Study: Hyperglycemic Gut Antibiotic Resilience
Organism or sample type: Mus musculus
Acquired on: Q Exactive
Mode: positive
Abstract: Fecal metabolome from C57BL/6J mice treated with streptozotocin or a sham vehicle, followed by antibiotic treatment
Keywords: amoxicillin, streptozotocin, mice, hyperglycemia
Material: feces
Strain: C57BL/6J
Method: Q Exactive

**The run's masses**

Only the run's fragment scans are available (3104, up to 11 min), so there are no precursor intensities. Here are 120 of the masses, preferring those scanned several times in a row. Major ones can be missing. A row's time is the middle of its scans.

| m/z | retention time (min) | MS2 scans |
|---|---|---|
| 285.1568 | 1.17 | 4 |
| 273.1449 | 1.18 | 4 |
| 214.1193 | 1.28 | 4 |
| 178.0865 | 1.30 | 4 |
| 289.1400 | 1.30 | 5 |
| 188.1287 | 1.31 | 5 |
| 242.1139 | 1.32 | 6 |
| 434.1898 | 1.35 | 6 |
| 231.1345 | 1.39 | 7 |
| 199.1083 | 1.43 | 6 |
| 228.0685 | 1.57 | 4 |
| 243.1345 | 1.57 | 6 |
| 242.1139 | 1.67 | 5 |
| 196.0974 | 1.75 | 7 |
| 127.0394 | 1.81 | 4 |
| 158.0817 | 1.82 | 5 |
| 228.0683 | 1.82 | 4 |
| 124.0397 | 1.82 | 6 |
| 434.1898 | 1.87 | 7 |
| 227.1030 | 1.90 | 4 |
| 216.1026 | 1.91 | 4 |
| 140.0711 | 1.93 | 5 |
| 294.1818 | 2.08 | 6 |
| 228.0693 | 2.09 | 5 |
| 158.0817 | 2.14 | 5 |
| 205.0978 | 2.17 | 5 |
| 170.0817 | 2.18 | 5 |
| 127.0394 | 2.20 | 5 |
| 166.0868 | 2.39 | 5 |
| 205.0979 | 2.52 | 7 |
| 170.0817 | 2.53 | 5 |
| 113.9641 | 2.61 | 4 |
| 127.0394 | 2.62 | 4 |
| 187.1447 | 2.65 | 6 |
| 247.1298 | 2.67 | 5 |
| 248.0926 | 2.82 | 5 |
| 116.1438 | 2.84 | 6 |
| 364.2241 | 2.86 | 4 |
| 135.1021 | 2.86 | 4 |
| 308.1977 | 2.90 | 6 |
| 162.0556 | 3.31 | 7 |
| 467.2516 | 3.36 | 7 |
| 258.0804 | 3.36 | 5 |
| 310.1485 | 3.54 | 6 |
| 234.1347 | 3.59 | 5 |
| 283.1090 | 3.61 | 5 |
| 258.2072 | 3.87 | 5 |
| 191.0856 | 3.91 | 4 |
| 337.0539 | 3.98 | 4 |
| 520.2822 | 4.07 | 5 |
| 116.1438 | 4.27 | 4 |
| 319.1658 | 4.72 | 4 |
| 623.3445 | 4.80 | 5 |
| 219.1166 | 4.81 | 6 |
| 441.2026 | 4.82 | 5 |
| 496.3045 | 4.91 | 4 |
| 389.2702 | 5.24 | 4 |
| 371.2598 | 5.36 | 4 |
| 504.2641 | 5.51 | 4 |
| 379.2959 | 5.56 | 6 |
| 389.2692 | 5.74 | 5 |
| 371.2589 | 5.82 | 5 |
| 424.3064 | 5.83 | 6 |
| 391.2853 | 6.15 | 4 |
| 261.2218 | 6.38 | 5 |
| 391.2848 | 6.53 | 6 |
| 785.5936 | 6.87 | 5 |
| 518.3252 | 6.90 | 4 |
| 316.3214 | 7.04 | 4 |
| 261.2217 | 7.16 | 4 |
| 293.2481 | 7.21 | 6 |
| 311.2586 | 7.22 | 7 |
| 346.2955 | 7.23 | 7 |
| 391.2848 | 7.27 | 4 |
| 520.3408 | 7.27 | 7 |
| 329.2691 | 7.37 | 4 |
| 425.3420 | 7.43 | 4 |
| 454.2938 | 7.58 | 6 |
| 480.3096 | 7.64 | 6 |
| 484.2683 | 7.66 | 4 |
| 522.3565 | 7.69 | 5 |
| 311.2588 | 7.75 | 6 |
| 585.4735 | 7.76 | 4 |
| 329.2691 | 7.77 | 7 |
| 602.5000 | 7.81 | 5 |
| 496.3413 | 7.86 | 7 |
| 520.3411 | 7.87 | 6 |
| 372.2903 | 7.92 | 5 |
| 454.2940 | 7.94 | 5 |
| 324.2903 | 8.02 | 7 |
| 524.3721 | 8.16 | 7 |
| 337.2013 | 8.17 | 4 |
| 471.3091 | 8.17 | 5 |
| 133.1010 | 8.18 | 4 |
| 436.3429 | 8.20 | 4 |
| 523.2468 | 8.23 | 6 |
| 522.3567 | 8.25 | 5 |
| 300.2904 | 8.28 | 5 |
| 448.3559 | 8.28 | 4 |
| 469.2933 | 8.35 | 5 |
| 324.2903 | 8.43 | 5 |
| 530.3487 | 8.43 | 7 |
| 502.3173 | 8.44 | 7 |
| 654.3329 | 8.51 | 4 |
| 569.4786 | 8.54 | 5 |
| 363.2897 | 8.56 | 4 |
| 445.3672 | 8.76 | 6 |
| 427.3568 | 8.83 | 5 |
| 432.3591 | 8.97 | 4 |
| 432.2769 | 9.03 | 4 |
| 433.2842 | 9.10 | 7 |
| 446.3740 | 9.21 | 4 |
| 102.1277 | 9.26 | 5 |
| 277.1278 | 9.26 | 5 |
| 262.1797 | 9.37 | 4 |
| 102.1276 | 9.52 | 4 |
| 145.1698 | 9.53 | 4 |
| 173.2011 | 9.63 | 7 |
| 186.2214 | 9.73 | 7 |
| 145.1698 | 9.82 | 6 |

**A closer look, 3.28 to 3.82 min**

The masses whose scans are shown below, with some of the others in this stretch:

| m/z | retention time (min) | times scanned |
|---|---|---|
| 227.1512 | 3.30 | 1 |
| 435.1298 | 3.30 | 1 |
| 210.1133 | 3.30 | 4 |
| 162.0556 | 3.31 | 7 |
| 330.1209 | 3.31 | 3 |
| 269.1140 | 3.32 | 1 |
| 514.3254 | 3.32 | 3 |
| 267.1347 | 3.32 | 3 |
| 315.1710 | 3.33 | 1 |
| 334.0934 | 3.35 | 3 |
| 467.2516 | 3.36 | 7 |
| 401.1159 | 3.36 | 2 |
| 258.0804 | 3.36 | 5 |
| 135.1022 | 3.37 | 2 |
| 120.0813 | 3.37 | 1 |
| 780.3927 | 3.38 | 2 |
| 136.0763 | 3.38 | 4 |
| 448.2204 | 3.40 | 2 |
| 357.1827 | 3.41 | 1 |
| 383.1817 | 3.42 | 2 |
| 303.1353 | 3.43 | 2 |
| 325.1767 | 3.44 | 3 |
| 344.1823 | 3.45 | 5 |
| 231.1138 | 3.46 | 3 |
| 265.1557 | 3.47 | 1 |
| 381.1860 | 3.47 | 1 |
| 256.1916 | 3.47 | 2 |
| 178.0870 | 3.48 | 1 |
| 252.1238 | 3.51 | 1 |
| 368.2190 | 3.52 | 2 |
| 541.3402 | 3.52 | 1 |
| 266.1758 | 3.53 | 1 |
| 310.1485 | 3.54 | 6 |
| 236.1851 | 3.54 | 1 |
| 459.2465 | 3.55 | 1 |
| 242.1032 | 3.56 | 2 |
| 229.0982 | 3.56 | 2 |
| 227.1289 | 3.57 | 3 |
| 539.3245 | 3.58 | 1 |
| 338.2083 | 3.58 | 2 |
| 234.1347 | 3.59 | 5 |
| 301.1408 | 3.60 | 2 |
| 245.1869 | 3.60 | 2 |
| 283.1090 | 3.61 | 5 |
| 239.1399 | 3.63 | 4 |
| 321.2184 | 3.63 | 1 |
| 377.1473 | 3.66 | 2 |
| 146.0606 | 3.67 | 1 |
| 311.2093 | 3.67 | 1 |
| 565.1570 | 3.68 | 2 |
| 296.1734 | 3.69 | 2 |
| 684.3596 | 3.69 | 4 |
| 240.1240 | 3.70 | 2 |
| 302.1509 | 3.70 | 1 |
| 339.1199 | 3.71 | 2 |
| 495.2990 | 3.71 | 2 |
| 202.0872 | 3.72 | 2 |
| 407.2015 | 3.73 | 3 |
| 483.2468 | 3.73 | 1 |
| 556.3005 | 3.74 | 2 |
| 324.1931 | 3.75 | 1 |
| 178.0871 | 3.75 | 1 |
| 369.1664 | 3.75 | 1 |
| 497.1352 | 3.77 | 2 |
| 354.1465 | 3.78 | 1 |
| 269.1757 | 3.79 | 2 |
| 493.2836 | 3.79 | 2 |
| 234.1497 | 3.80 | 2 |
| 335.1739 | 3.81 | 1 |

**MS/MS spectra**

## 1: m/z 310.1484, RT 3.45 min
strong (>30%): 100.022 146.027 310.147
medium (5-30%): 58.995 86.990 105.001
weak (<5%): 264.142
C16H24NO3S+ fits the precursor's mass; [M+H]+ of C16H23NO3S. Structure not assigned.
Peaks:
- m/z 58.995 C2H3S+
- m/z 86.990 C3H3OS+
- m/z 100.022 C4H6NS+
- m/z 105.001 C3H5O2S+
- m/z 146.027 C5H8NO2S+ (loss of C11H16O)
- m/z 310.147 C16H24NO3S+ precursor

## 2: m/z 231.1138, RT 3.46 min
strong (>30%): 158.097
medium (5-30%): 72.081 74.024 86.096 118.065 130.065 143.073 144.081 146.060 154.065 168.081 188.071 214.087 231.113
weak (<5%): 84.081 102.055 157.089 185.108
Level 2: Tetrahydroharman-3-carboxylic acid | C13H14N2O2 | [M+H]+ | CC1NC(C(=O)O)Cc2c1[nH]c1ccccc21.
Peaks:
- m/z 74.024 C2H4NO2+ (loss of C11H11N)
- m/z 102.055 C4H8NO2+ (loss of C9H7N)
- m/z 118.065 C8H8N+ (loss of C5H7NO2)
- m/z 130.065 C9H8N+ indolylmethyl (quinolinium)
- m/z 143.073 C10H9N+•
- m/z 144.081 C10H10N+ (loss of C3H5NO2)
- m/z 146.060 C9H8NO+ (loss of C4H7NO)
- m/z 154.065 C11H8N+ (loss of C2H7NO2)
- m/z 158.097 C11H12N+ (loss of C2H3NO2)
- m/z 168.081 C12H10N+ (loss of CH5NO2)
- m/z 185.108 C12H13N2+ (loss of CH2O2)
- m/z 188.071 C11H10NO2+ (loss of C2H5N)
- m/z 214.087 C13H12NO2+ (loss of NH3)
- m/z 231.113 C13H15N2O2+ precursor

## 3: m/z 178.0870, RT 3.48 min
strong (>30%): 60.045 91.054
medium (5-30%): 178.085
Ion formula C10H12NO2+; adduct and structure open.
Peaks:
- m/z 60.045 C2H6NO+ (loss of C8H6O)
- m/z 91.054 C7H7+ (loss of C3H5NO2)
- m/z 178.085 C10H12NO2+ precursor

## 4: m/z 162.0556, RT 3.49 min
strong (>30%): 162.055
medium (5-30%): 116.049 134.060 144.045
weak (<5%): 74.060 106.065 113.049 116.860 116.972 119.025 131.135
Ion formula C9H8NO2+; adduct and structure open. Possibly formed in the source.
Peaks:
- m/z 106.065 C7H8N+ (loss of C2O2)
- m/z 116.049 C8H6N+ (loss of CH2O2)
- m/z 134.060 C8H8NO+ (loss of CO)
- m/z 144.045 C9H6NO+ (loss of H2O)
- m/z 162.055 C9H8NO2+ precursor

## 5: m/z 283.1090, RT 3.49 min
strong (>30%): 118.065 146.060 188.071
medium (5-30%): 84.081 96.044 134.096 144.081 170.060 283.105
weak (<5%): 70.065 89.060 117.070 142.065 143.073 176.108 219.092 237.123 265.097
Ion formula C16H15N2O3+; adduct and structure open.
Peaks:
- m/z 96.044 C5H6NO+ (loss of C11H9NO2)
- m/z 118.065 C8H8N+ (loss of C8H7NO3)
- m/z 144.081 C10H10N+ (loss of C6H5NO3)
- m/z 146.060 C9H8NO+ (loss of C7H7NO2)
- m/z 170.060 C11H8NO+ (loss of C5H7NO2)
- m/z 188.071 C11H10NO2+ (loss of C5H5NO)
- m/z 265.097 C16H13N2O2+ (loss of H2O)
- m/z 283.105 C16H15N2O3+ precursor
Ranked candidates for C16H15N2O3 [M]+:
- O=C(O)C(Cc1c[nH]c2ccccc12)[n+]1cccc(O)c1 (in silico), p=23%
- not listed, p=77%

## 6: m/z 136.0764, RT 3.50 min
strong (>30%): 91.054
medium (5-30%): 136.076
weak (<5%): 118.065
Ion formula C8H10NO+; adduct and structure open.
Peaks:
- m/z 91.054 C7H7+ (loss of CH3NO)
- m/z 136.076 C8H10NO+ precursor

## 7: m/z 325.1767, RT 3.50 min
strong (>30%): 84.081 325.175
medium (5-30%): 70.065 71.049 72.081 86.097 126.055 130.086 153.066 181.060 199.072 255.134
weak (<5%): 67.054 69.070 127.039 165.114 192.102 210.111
Best ion formula, uncertain: C16H25N2O5+. Class: Carboxylic acids and derivatives.
Peaks:
- m/z 67.054 C5H7+
- m/z 69.070 C5H9+
- m/z 70.065 C4H8N+
- m/z 71.049 C4H7O+
- m/z 72.081 C4H10N+
- m/z 84.081 C5H10N+
- m/z 86.097 C5H12N+
- m/z 126.055 C6H8NO2+ (loss of C10H17NO3)
- m/z 127.039 C6H7O3+ (loss of C10H18N2O2)
- m/z 130.086 C6H12NO2+ (loss of C10H13NO3)
- m/z 153.066 C7H9N2O2+ (loss of C9H16O3)
- m/z 181.060 C8H9N2O3+ (loss of C8H16O2)
- m/z 192.102 C11H14NO2+ (loss of C5H11NO3)
- m/z 199.072 C8H11N2O4+ (loss of C8H14O)
- m/z 255.134 C12H19N2O4+ (loss of C4H6O)
- m/z 325.175 C16H25N2O5+ precursor

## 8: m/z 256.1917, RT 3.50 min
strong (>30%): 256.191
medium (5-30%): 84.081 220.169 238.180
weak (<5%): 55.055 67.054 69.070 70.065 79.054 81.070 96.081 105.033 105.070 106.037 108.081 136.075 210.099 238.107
Best ion formula, uncertain: C14H26NO3+.
Peaks:
- m/z 55.055 C4H7+
- m/z 67.054 C5H7+ (loss of C9H19NO3)
- m/z 69.070 C5H9+ (loss of C9H17NO3)
- m/z 70.065 C4H8N+ (loss of C10H18O3)
- m/z 79.054 C6H7+ (loss of C8H19NO3)
- m/z 81.070 C6H9+ (loss of C8H17NO3)
- m/z 84.081 C5H10N+ (loss of C9H16O3)
- m/z 96.081 C6H10N+ (loss of C8H16O3)
- m/z 105.033 C7H5O+
- m/z 105.070 C8H9+
- m/z 108.081 C7H10N+ (loss of C7H16O3)
- m/z 136.075 C8H10NO+
- m/z 220.169 C14H22NO+ (loss of 2 H2O)
- m/z 238.180 C14H24NO2+ (loss of H2O)
- m/z 256.191 C14H26NO3+ precursor

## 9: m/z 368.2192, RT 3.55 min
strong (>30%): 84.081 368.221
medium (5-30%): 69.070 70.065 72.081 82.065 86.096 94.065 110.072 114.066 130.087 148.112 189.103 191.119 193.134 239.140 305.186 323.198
C18H30N3O5+; most likely C18H29N3O5 as [M+H]+. No structure assigned. Class: Carboxylic acids and derivatives.
Peaks:
- m/z 69.070 C5H9+
- m/z 70.065 C4H8N+
- m/z 72.081 C4H10N+
- m/z 82.065 C5H8N+
- m/z 84.081 C5H10N+
- m/z 86.096 C5H12N+
- m/z 94.065 C6H8N+
- m/z 110.072 C5H8N3+
- m/z 114.066 C4H8N3O+
- m/z 130.087 C6H12NO2+
- m/z 148.112 C10H14N+
- m/z 189.103 C11H13N2O+ (loss of C7H17NO4)
- m/z 191.119 C11H15N2O+ (loss of C7H15NO4)
- m/z 193.134 C11H17N2O+ (loss of C7H13NO4)
- m/z 239.140 C12H19N2O3+ (loss of C6H11NO2)
- m/z 305.186 C17H25N2O3+ (loss of CH5NO2)
- m/z 323.198 C17H27N2O4+ (loss of CH3NO)
- m/z 368.221 C18H30N3O5+ precursor

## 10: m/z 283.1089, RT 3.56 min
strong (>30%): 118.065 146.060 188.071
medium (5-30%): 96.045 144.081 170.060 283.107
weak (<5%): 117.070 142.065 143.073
Ion formula C16H15N2O3+; adduct and structure open.
Peaks:
- m/z 96.045 C5H6NO+ (loss of C11H9NO2)
- m/z 118.065 C8H8N+ (loss of C8H7NO3)
- m/z 144.081 C10H10N+ (loss of C6H5NO3)
- m/z 146.060 C9H8NO+ (loss of C7H7NO2)
- m/z 170.060 C11H8NO+ (loss of C5H7NO2)
- m/z 188.071 C11H10NO2+ (loss of C5H5NO)
- m/z 283.107 C16H15N2O3+ precursor
Ranked candidates for C16H15N2O3 [M]+:
- O=C(O)C(Cc1c[nH]c2ccccc12)[n+]1cccc(O)c1 (in silico), p=23%
- not listed, p=77%

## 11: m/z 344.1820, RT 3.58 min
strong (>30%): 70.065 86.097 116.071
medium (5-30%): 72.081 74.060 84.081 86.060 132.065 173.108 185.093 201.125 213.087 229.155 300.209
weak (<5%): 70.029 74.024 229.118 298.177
Ion formula C15H26N3O6+; adduct and structure open. Class: Carboxylic acids and derivatives.
Peaks:
- m/z 70.065 C4H8N+
- m/z 72.081 C4H10N+
- m/z 74.060 C3H8NO+
- m/z 84.081 C5H10N+
- m/z 86.060 C4H8NO+
- m/z 86.097 C5H12N+
- m/z 116.071 C5H10NO2+
- m/z 132.065 C5H10NO3+
- m/z 173.108 C11H13N2+
- m/z 185.093 C8H13N2O3+ (loss of C7H13NO3)
- m/z 201.125 C9H17N2O3+ (loss of C6H9NO3)
- m/z 213.087 C9H13N2O4+ (loss of C6H13NO2)
- m/z 229.155 C11H21N2O3+ (loss of C4H5NO3)

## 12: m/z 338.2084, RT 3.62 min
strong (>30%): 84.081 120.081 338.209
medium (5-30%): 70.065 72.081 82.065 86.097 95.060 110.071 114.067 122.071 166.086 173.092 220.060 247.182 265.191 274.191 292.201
Ion C17H28N3O4+; neutral C17H27N3O4, RDBE 6; structure open.
Peaks:
- m/z 70.065 C4H8N+
- m/z 72.081 C4H10N+
- m/z 82.065 C5H8N+
- m/z 84.081 C5H10N+
- m/z 86.097 C5H12N+
- m/z 95.060 C5H7N2+
- m/z 110.071 C5H8N3+
- m/z 114.067 C4H8N3O+
- m/z 120.081 C8H10N+
- m/z 122.071 C6H8N3+
- m/z 166.086 C9H12NO2+ (loss of C8H16N2O2)
- m/z 173.092 C7H13N2O3+ (loss of C10H15NO)
- m/z 247.182 C15H23N2O+ (loss of C2H5NO3)
- m/z 265.191 C15H25N2O2+ (loss of C2H3NO2)
- m/z 274.191 C16H24N3O+ (loss of CH2O2 + H2O)
- m/z 292.201 C16H26N3O2+ (loss of CH2O2)
- m/z 338.209 C17H28N3O4+ precursor

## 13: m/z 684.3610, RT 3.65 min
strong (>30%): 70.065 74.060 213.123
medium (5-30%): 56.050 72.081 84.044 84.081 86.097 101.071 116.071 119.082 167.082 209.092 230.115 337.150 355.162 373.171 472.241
C30H50N7O11+; most likely C30H49N7O11 as [M+H]+. No structure assigned.
Peaks:
- m/z 56.050 C3H6N+
- m/z 70.065 C4H8N+
- m/z 72.081 C4H10N+
- m/z 74.060 C3H8NO+
- m/z 84.044 C4H6NO+
- m/z 84.081 C5H10N+
- m/z 86.097 C5H12N+
- m/z 101.071 C4H9N2O+
- m/z 116.071 C5H10NO2+
- m/z 119.082 C4H11N2O2+
- m/z 167.082 C8H11N2O2+
- m/z 209.092 C10H13N2O3+
- m/z 213.123 C10H17N2O3+
- m/z 472.241 C20H34N5O8+
Ranked candidates for C30H49N7O11 [M+H]+:
- CC(=O)NC(C(=O)NC(C(=O)NC(CCC(N)=O)C(=O)NC(C(=O)N1CCCC1C(=O)N1CCCC1C(=O)O)C(C)C)C(C)O)C(C)O (in silico), p=20%
- not listed, p=80%

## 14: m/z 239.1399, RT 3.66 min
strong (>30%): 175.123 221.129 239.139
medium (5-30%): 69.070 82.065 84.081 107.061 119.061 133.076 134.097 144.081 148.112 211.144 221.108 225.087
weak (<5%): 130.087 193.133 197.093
C12H19N2O3+; most likely C12H18N2O3 as [M+H]+. No structure assigned.
Peaks:
- m/z 69.070 C5H9+ (loss of C7H10N2O3)
- m/z 82.065 C5H8N+ (loss of C7H11NO3)
- m/z 84.081 C5H10N+ (loss of C7H9NO3)
- m/z 107.061 C6H7N2+ (loss of C6H12O3)
- m/z 119.061 C7H7N2+ (loss of C5H12O3)
- m/z 130.087 C6H12NO2+ (loss of C6H7NO)
- m/z 133.076 C8H9N2+ (loss of C4H10O3)
- m/z 134.097 C9H12N+ (loss of C3H7NO3)
- m/z 144.081 C10H10N+
- m/z 148.112 C10H14N+ (loss of C2H5NO3)
- m/z 175.123 C11H15N2+ (loss of CH2O2 + H2O)
- m/z 193.133 C11H17N2O+ (loss of CH2O2)
- m/z 197.093 C9H13N2O3+ (loss of C3H6)
- m/z 211.144 C11H19N2O2+ (loss of CO)
- m/z 221.129 C12H17N2O2+ (loss of H2O)
- m/z 239.139 C12H19N2O3+ precursor

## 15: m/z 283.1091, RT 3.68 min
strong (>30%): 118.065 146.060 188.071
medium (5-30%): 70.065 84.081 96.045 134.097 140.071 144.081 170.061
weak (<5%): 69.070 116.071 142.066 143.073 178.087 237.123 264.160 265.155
Ion formula C16H15N2O3+; adduct and structure open.
Peaks:
- m/z 70.065 C4H8N+
- m/z 96.045 C5H6NO+ (loss of C11H9NO2)
- m/z 118.065 C8H8N+ (loss of C8H7NO3)
- m/z 140.071 C7H10NO2+ (loss of C9H5NO)
- m/z 144.081 C10H10N+ (loss of C6H5NO3)
- m/z 146.060 C9H8NO+ (loss of C7H7NO2)
- m/z 170.061 C11H8NO+ (loss of C5H7NO2)
- m/z 188.071 C11H10NO2+ (loss of C5H5NO)
Ranked candidates for C16H15N2O3 [M]+:
- O=C(O)C(Cc1c[nH]c2ccccc12)[n+]1cccc(O)c1 (in silico), p=23%
- not listed, p=77%

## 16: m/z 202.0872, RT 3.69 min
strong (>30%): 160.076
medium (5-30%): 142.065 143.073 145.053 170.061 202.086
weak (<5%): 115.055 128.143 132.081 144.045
Ion formula C12H12NO2+; adduct and structure open. Class: Indoles and derivatives.
Peaks:
- m/z 142.065 C10H8N+ (loss of C2H4O2)
- m/z 144.045 C9H6NO+ (loss of C3H6O)
- m/z 145.053 C9H7NO+•
- m/z 160.076 C10H10NO+ (loss of C2H2O)
- m/z 170.061 C11H8NO+ (loss of CH4O)
- m/z 202.086 C12H12NO2+ precursor

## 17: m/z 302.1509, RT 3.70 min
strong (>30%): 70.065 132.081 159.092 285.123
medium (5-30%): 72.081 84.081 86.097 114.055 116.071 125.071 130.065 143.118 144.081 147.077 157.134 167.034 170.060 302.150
[M+H]+ of C16H19N3O3; probably trp-pro, NC(Cc1c[nH]c2ccccc12)C(=O)N1CCCC1C(=O)O or a near isomer.
Peaks:
- m/z 70.065 C4H8N+
- m/z 72.081 C4H10N+
- m/z 84.081 C5H10N+
- m/z 86.097 C5H12N+
- m/z 114.055 C5H8NO2+ (loss of C11H12N2O)
- m/z 116.071 C5H10NO2+ (loss of C11H10N2O)
- m/z 125.071 C6H9N2O+ (loss of C10H11NO2)
- m/z 130.065 C9H8N+ (loss of C7H12N2O3)
- m/z 132.081 C9H10N+ (loss of C7H10N2O3)
- m/z 143.118 C7H15N2O+ (loss of C9H5NO2)
- m/z 144.081 C10H10N+ (loss of C6H10N2O3)
- m/z 147.077 C5H11N2O3+ (loss of C11H9N)
- m/z 159.092 C10H11N2+ (loss of C6H9NO3)
- m/z 170.060 C11H8NO+ (loss of C5H12N2O2)
- m/z 285.123 C16H17N2O3+ (loss of NH3)
- m/z 302.150 C16H20N3O3+ precursor

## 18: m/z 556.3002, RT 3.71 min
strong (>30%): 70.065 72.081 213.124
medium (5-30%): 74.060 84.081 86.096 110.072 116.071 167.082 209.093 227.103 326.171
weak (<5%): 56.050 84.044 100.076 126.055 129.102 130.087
C25H42N5O9+; most likely C25H41N5O9 as [M+H]+. No structure assigned.
Peaks:
- m/z 56.050 C3H6N+
- m/z 70.065 C4H8N+
- m/z 72.081 C4H10N+
- m/z 74.060 C3H8NO+
- m/z 84.044 C4H6NO+
- m/z 84.081 C5H10N+
- m/z 86.096 C5H12N+
- m/z 110.072 C5H8N3+
- m/z 116.071 C5H10NO2+
- m/z 126.055 C6H8NO2+
- m/z 167.082 C8H11N2O2+
- m/z 209.093 C10H13N2O3+
- m/z 213.124 C10H17N2O3+
- m/z 227.103 C10H15N2O4+
- m/z 326.171 C15H24N3O5+
Ranked candidates for C25H41N5O9 [M+H]+:
- CC(=O)NC(C(=O)NC(C(=O)NC(C(=O)N1CCCC1C(=O)N1CCCC1C(=O)O)C(C)C)C(C)O)C(C)O (in silico), p=20%
- not listed, p=80%

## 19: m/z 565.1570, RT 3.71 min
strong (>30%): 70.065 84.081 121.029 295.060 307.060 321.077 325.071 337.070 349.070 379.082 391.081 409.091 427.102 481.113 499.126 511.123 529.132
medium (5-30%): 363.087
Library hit: Isoschaftoside; C26H28O14; [M+H]+; O=c1cc(-c2ccc(O)cc2)oc2c(C3OC(CO)C(O)C(O)C3O)c(O)c(C3OCC(O)C(O)C3O)c(O)c12. The isomer Schaftoside (O=c1cc(-c2ccc(O)cc2)oc2c(C3OCC(O)C(O)C3O)c(O)c(C3OC(CO)C(O)C(O)C3O)c(O)c12) fits about as well.
Peaks:
- m/z 121.029 C7H5O2+
- m/z 295.060 C17H11O5+
- m/z 307.060 C18H11O5+
- m/z 321.077 C19H13O5+
- m/z 325.071 C18H13O6+
- m/z 337.070 C19H13O6+
- m/z 427.102 C22H19O9+ (loss of C4H10O5)
- m/z 481.113 C25H21O10+
- m/z 499.126 C25H23O11+
- m/z 511.123 C26H23O11+ (loss of 3 H2O)

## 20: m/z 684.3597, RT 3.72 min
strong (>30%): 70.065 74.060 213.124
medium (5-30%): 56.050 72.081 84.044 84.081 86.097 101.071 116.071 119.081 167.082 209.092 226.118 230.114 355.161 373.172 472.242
C30H50N7O11+; most likely C30H49N7O11 as [M+H]+. No structure assigned.
Peaks:
- m/z 56.050 C3H6N+
- m/z 70.065 C4H8N+
- m/z 72.081 C4H10N+
- m/z 74.060 C3H8NO+
- m/z 84.044 C4H6NO+
- m/z 84.081 C5H10N+
- m/z 86.097 C5H12N+
- m/z 101.071 C4H9N2O+
- m/z 116.071 C5H10NO2+
- m/z 119.081 C4H11N2O2+
- m/z 167.082 C8H11N2O2+
- m/z 209.092 C10H13N2O3+
- m/z 213.124 C10H17N2O3+
- m/z 226.118 C10H16N3O3+
- m/z 230.114 C9H16N3O4+
- m/z 472.242 C20H34N5O8+
Ranked candidates for C30H49N7O11 [M+H]+:
- CC(=O)NC(C(=O)NC(C(=O)NC(CCC(N)=O)C(=O)NC(C(=O)N1CCCC1C(=O)N1CCCC1C(=O)O)C(C)C)C(C)O)C(C)O (in silico), p=20%
- not listed, p=80%

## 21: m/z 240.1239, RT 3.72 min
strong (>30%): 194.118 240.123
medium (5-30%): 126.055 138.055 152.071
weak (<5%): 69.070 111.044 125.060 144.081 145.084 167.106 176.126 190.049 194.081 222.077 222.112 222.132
C12H18NO4+; most likely C12H17NO4 as [M+H]+. No structure assigned.
Peaks:
- m/z 125.060 C7H9O2+ (loss of C5H9NO2)
- m/z 126.055 C6H8NO2+ (loss of C6H10O2)
- m/z 138.055 C7H8NO2+ (loss of C5H10O2)
- m/z 152.071 C8H10NO2+ (loss of C4H8O2)
- m/z 194.118 C11H16NO2+ (loss of CH2O2)
- m/z 222.112 C12H16NO3+ (loss of H2O)
- m/z 240.123 C12H18NO4+ precursor
Ranked candidates for C12H17NO4 [M+H]+:
- Cc1c(O)c(=O)ccn1C(CC(C)C)C(=O)O, p=14%
- Cc1cc(O)cc(=O)n1C(CC(C)C)C(=O)O, p=10%
- CCC(C)C(C(=O)O)n1ccc(=O)c(O)c1C, p=4%
- not listed, p=72%

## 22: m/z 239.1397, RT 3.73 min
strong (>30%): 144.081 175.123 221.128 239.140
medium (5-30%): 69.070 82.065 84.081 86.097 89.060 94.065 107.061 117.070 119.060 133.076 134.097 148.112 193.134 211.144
C12H19N2O3+; most likely C12H18N2O3 as [M+H]+. No structure assigned.
Peaks:
- m/z 69.070 C5H9+ (loss of C7H10N2O3)
- m/z 82.065 C5H8N+ (loss of C7H11NO3)
- m/z 84.081 C5H10N+ (loss of C7H9NO3)
- m/z 86.097 C5H12N+ (loss of C7H7NO3)
- m/z 94.065 C6H8N+ (loss of C6H11NO3)
- m/z 107.061 C6H7N2+ (loss of C6H12O3)
- m/z 117.070 C9H9+ (loss of C3H10N2O3)
- m/z 119.060 C7H7N2+ (loss of C5H12O3)
- m/z 133.076 C8H9N2+ (loss of C4H10O3)
- m/z 134.097 C9H12N+ (loss of C3H7NO3)
- m/z 144.081 C10H10N+
- m/z 148.112 C10H14N+ (loss of C2H5NO3)
- m/z 175.123 C11H15N2+ (loss of CH2O2 + H2O)
- m/z 193.134 C11H17N2O+ (loss of CH2O2)
- m/z 211.144 C11H19N2O2+ (loss of CO)
- m/z 221.128 C12H17N2O2+ (loss of H2O)
- m/z 239.140 C12H19N2O3+ precursor

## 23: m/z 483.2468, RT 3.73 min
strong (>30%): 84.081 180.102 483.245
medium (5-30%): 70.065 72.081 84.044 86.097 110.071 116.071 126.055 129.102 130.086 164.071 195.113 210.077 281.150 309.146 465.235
Neutral losses: H2O to 465.235. Fragments with one fitting formula: 130.086 C6H12NO2+, 126.055 C6H8NO2+, 116.071 C5H10NO2+, 110.071 C5H8N3+, 86.097 C5H12N+, 84.081 C5H10N+, 84.044 C4H6NO+, 72.081 C4H10N+, 70.065 C4H8N+. Commonly read as 84.081 (lysine or pipecolate immonium), 70.065 (proline immonium), though other structures fit. Candidate ion formulas, none certain: C22H35N4O8+, score 0.35; C25H36N2NaO6+, score 0.16; C23H31N8O4+, score 0.15.

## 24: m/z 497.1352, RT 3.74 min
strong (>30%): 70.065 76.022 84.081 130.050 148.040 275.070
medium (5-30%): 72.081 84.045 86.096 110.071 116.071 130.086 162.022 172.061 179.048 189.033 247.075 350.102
C20H25N4O9S+; most likely C20H24N4O9S as [M+H]+. No structure assigned.
Peaks:
- m/z 70.065 C4H8N+
- m/z 72.081 C4H10N+
- m/z 76.022 C2H6NS+
- m/z 84.045 C4H6NO+
- m/z 84.081 C5H10N+
- m/z 86.096 C5H12N+
- m/z 110.071 C5H8N3+
- m/z 116.071 C5H10NO2+
- m/z 130.050 C5H8NO3+
- m/z 130.086 C6H12NO2+
- m/z 148.040 C8H6NO2+
- m/z 162.022 C5H8NO3S+
- m/z 172.061 C7H10NO4+
- m/z 350.102 C12H20N3O7S+ (loss of C8H5NO2)
Ranked candidates for C20H24N4O9S [M+H]+:
- CC(=O)NC(CCC(=O)NC(CSC(=O)c1ccccc1NC=O)C(=O)NCC(=O)O)C(=O)O (in silico), p=17%
- not listed, p=83%

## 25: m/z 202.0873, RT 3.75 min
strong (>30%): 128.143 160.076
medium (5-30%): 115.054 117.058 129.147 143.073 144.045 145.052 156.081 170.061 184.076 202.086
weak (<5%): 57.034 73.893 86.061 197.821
Ion formula C12H12NO2+; adduct and structure open. Class: Indoles and derivatives.
Peaks:
- m/z 115.054 C9H7+ (loss of C3H5NO2)
- m/z 143.073 C10H9N+•
- m/z 144.045 C9H6NO+ (loss of C3H6O)
- m/z 156.081 C11H10N+ (loss of CH2O2)
- m/z 160.076 C10H10NO+ (loss of C2H2O)
- m/z 170.061 C11H8NO+ (loss of CH4O)
- m/z 184.076 C12H10NO+ (loss of H2O)
- m/z 202.086 C12H12NO2+ precursor

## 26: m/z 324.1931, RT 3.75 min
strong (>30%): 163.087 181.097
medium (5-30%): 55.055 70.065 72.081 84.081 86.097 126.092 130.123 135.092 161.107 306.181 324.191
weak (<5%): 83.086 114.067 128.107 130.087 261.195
Best ion formula, uncertain: C16H26N3O4+.
Peaks:
- m/z 55.055 C4H7+
- m/z 70.065 C4H8N+
- m/z 72.081 C4H10N+
- m/z 83.086 C6H11+
- m/z 84.081 C5H10N+
- m/z 86.097 C5H12N+
- m/z 114.067 C4H8N3O+
- m/z 126.092 C7H12NO+ (loss of C9H14N2O3)
- m/z 130.087 C6H12NO2+ (loss of C10H14N2O2)
- m/z 130.123 C7H16NO+ (loss of C9H10N2O3)
- m/z 135.092 C8H11N2+ (loss of C8H15NO4)
- m/z 161.107 C10H13N2+ (loss of C6H13NO4)
- m/z 163.087 C9H11N2O+ (loss of C7H15NO3)
- m/z 181.097 C9H13N2O2+ (loss of C7H13NO2)
- m/z 306.181 C16H24N3O3+ (loss of H2O)
- m/z 324.191 C16H26N3O4+ precursor

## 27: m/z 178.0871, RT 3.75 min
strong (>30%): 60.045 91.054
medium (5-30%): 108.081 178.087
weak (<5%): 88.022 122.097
Ion formula C10H12NO2+; adduct and structure open.
Peaks:
- m/z 60.045 C2H6NO+ (loss of C8H6O)
- m/z 91.054 C7H7+ (loss of C3H5NO2)
- m/z 108.081 C7H10N+ (loss of C3H2O2)
- m/z 178.087 C10H12NO2+ precursor

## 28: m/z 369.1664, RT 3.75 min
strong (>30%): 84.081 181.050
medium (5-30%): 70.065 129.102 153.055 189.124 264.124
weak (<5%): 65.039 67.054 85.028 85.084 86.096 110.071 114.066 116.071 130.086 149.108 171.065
C17H25N2O7+; most likely C17H24N2O7 as [M+H]+. No structure assigned.
Peaks:
- m/z 70.065 C4H8N+
- m/z 84.081 C5H10N+
- m/z 86.096 C5H12N+
- m/z 129.102 C6H13N2O+
- m/z 153.055 C8H9O3+
- m/z 171.065 C8H11O4+ (loss of C9H14N2O3)
- m/z 181.050 C9H9O4+ (loss of C8H16N2O3)
- m/z 189.124 C8H17N2O3+ (loss of C9H8O4)
- m/z 264.124 C14H18NO4+ (loss of C3H7NO3)
Ranked candidates for C17H24N2O7 [M+H]+:
- COc1cc(C(=O)NCCCCC(NC(C)=O)C(=O)O)cc(OC)c1O (in silico), p=21%
- not listed, p=79%

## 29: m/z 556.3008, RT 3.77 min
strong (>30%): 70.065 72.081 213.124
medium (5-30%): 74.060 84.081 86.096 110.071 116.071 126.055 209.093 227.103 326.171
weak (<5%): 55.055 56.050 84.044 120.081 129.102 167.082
C25H42N5O9+; most likely C25H41N5O9 as [M+H]+. No structure assigned. Class: Polypeptides.
Peaks:
- m/z 55.055 C4H7+
- m/z 56.050 C3H6N+
- m/z 70.065 C4H8N+
- m/z 72.081 C4H10N+
- m/z 74.060 C3H8NO+
- m/z 84.081 C5H10N+
- m/z 86.096 C5H12N+
- m/z 110.071 C5H8N3+
- m/z 116.071 C5H10NO2+
- m/z 120.081 C8H10N+
- m/z 126.055 C6H8NO2+
- m/z 167.082 C8H11N2O2+
- m/z 209.093 C10H13N2O3+
- m/z 213.124 C10H17N2O3+
- m/z 227.103 C10H15N2O4+
- m/z 326.171 C15H24N3O5+
Ranked candidates for C25H41N5O9 [M+H]+:
- CC(=O)NC(C(=O)NC(C(=O)NC(C(=O)N1CCCC1C(=O)N1CCCC1C(=O)O)C(C)C)C(C)O)C(C)O (in silico), p=20%
- not listed, p=80%

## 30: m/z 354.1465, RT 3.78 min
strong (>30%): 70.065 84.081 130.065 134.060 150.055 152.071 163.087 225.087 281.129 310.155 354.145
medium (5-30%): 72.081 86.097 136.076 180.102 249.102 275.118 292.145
C19H20N3O4+; most likely C19H19N3O4 as [M+H]+. No structure assigned.
Peaks:
- m/z 70.065 C4H8N+
- m/z 72.081 C4H10N+
- m/z 84.081 C5H10N+
- m/z 86.097 C5H12N+
- m/z 130.065 C9H8N+
- m/z 134.060 C8H8NO+
- m/z 136.076 C8H10NO+
- m/z 150.055 C8H8NO2+
- m/z 152.071 C8H10NO2+
- m/z 163.087 C9H11N2O+ (loss of C10H9NO3)
- m/z 180.102 C10H14NO2+ (loss of C9H6N2O2)
- m/z 225.087 C10H13N2O4+ (loss of C9H7N)
- m/z 249.102 C16H13N2O+ (loss of C3H7NO3)
- m/z 275.118 C18H15N2O+ (loss of CH5NO3)
- m/z 281.129 C17H17N2O2+ (loss of C2H3NO2)
- m/z 292.145 C18H18N3O+ (loss of CH2O3)
- m/z 310.155 C18H20N3O2+ (loss of CO2)
- m/z 354.145 C19H20N3O4+ precursor
Ranked candidates for C19H19N3O4 [M+H]+:
- Cc1ncc(CO)c(C2NC(C(=O)O)Cc3c2[nH]c2ccccc32)c1O, p=46%
- Cc1ncc(CO)c(C=NC(Cc2c[nH]c3ccccc23)C(=O)O)c1O, p=9%
- O=C(O)C1=CC(=CC=NC(Cc2c[nH]c3ccccc23)C(=O)O)CCN1, p=3%
- not listed, p=42%

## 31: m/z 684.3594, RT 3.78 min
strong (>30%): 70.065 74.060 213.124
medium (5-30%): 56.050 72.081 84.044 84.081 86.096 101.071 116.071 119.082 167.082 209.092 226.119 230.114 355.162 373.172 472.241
C30H50N7O11+; most likely C30H49N7O11 as [M+H]+. No structure assigned.
Peaks:
- m/z 56.050 C3H6N+
- m/z 70.065 C4H8N+
- m/z 72.081 C4H10N+
- m/z 74.060 C3H8NO+
- m/z 84.044 C4H6NO+
- m/z 84.081 C5H10N+
- m/z 86.096 C5H12N+
- m/z 101.071 C4H9N2O+
- m/z 116.071 C5H10NO2+
- m/z 119.082 C4H11N2O2+
- m/z 167.082 C8H11N2O2+
- m/z 209.092 C10H13N2O3+
- m/z 213.124 C10H17N2O3+
- m/z 226.119 C10H16N3O3+
- m/z 230.114 C9H16N3O4+
- m/z 472.241 C20H34N5O8+
Ranked candidates for C30H49N7O11 [M+H]+:
- CC(=O)NC(C(=O)NC(C(=O)NC(CCC(N)=O)C(=O)NC(C(=O)N1CCCC1C(=O)N1CCCC1C(=O)O)C(C)C)C(C)O)C(C)O (in silico), p=20%
- not listed, p=80%

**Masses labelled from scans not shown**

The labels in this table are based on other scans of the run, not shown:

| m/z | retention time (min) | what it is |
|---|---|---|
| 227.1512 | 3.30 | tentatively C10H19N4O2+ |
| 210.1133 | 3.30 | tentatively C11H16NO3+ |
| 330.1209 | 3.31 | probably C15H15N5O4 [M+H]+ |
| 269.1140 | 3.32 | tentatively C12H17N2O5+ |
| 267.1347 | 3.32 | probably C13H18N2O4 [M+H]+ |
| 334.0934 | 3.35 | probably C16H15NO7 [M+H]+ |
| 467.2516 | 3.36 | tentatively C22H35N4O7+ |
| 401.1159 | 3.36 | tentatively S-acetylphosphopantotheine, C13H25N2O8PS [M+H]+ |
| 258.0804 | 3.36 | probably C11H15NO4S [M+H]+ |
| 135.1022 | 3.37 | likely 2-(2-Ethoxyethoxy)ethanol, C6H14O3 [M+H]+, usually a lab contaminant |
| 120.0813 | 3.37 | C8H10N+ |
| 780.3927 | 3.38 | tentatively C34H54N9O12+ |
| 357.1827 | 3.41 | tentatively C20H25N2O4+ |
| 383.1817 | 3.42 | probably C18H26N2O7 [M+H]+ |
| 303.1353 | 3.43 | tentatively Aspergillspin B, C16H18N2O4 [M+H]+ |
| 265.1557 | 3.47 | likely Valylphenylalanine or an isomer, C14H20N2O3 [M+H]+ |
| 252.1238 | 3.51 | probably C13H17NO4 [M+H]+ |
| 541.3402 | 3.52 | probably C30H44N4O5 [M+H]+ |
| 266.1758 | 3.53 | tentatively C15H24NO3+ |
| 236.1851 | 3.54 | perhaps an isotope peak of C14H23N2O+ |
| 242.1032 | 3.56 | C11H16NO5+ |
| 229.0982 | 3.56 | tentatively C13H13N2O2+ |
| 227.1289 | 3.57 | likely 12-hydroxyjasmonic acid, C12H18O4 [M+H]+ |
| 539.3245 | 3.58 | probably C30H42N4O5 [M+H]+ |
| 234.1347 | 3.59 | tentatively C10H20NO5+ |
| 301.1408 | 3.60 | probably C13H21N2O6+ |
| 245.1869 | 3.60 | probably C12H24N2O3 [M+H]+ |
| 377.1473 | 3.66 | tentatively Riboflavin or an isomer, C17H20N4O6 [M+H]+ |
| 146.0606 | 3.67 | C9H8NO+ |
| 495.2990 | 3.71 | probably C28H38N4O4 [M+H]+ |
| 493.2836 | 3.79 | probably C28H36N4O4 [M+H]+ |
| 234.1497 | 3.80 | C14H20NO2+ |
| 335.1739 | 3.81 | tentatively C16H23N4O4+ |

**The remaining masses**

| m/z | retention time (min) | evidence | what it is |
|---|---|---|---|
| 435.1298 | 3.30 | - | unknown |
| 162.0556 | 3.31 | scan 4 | C9H8NO2+ |
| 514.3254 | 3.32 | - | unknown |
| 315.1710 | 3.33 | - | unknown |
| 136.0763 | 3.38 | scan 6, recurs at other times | C8H10NO+ (perhaps background, or a peak's tail) |
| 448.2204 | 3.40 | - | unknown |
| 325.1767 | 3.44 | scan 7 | tentatively C16H25N2O5+ |
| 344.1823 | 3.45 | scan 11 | C15H26N3O6+ |
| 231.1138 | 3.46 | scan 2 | putatively Tetrahydroharman-3-carboxylic acid, C13H14N2O2 [M+H]+ |
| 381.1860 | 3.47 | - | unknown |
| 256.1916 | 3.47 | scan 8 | tentatively C14H26NO3+ |
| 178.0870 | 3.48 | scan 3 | C10H12NO2+ |
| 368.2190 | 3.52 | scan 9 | probably C18H29N3O5 [M+H]+ |
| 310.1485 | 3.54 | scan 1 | probably C16H23NO3S [M+H]+ |
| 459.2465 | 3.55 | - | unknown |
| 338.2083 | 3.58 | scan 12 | C17H28N3O4+ |
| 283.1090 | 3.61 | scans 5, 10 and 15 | C16H15N2O3+ |
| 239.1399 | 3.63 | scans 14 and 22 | probably C12H18N2O3 [M+H]+ |
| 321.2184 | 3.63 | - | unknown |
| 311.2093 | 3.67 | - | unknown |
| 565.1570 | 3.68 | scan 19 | putatively Isoschaftoside or an isomer, C26H28O14 [M+H]+ |
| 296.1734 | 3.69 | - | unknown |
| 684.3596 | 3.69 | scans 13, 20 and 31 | probably C30H49N7O11 [M+H]+ |
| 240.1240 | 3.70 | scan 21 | probably C12H17NO4 [M+H]+ |
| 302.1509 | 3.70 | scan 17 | likely trp-pro or an isomer, C16H19N3O3 [M+H]+ |
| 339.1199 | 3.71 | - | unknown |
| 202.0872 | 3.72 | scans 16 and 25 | C12H12NO2+ |
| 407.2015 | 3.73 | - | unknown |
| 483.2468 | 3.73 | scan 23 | unknown |
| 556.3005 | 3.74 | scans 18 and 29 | probably C25H41N5O9 [M+H]+ |
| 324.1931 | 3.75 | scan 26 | tentatively C16H26N3O4+ |
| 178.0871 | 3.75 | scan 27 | C10H12NO2+ |
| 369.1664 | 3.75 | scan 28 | probably C17H24N2O7 [M+H]+ |
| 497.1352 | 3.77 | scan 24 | probably C20H24N4O9S [M+H]+ |
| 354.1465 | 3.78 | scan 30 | probably C19H19N3O4 [M+H]+ |
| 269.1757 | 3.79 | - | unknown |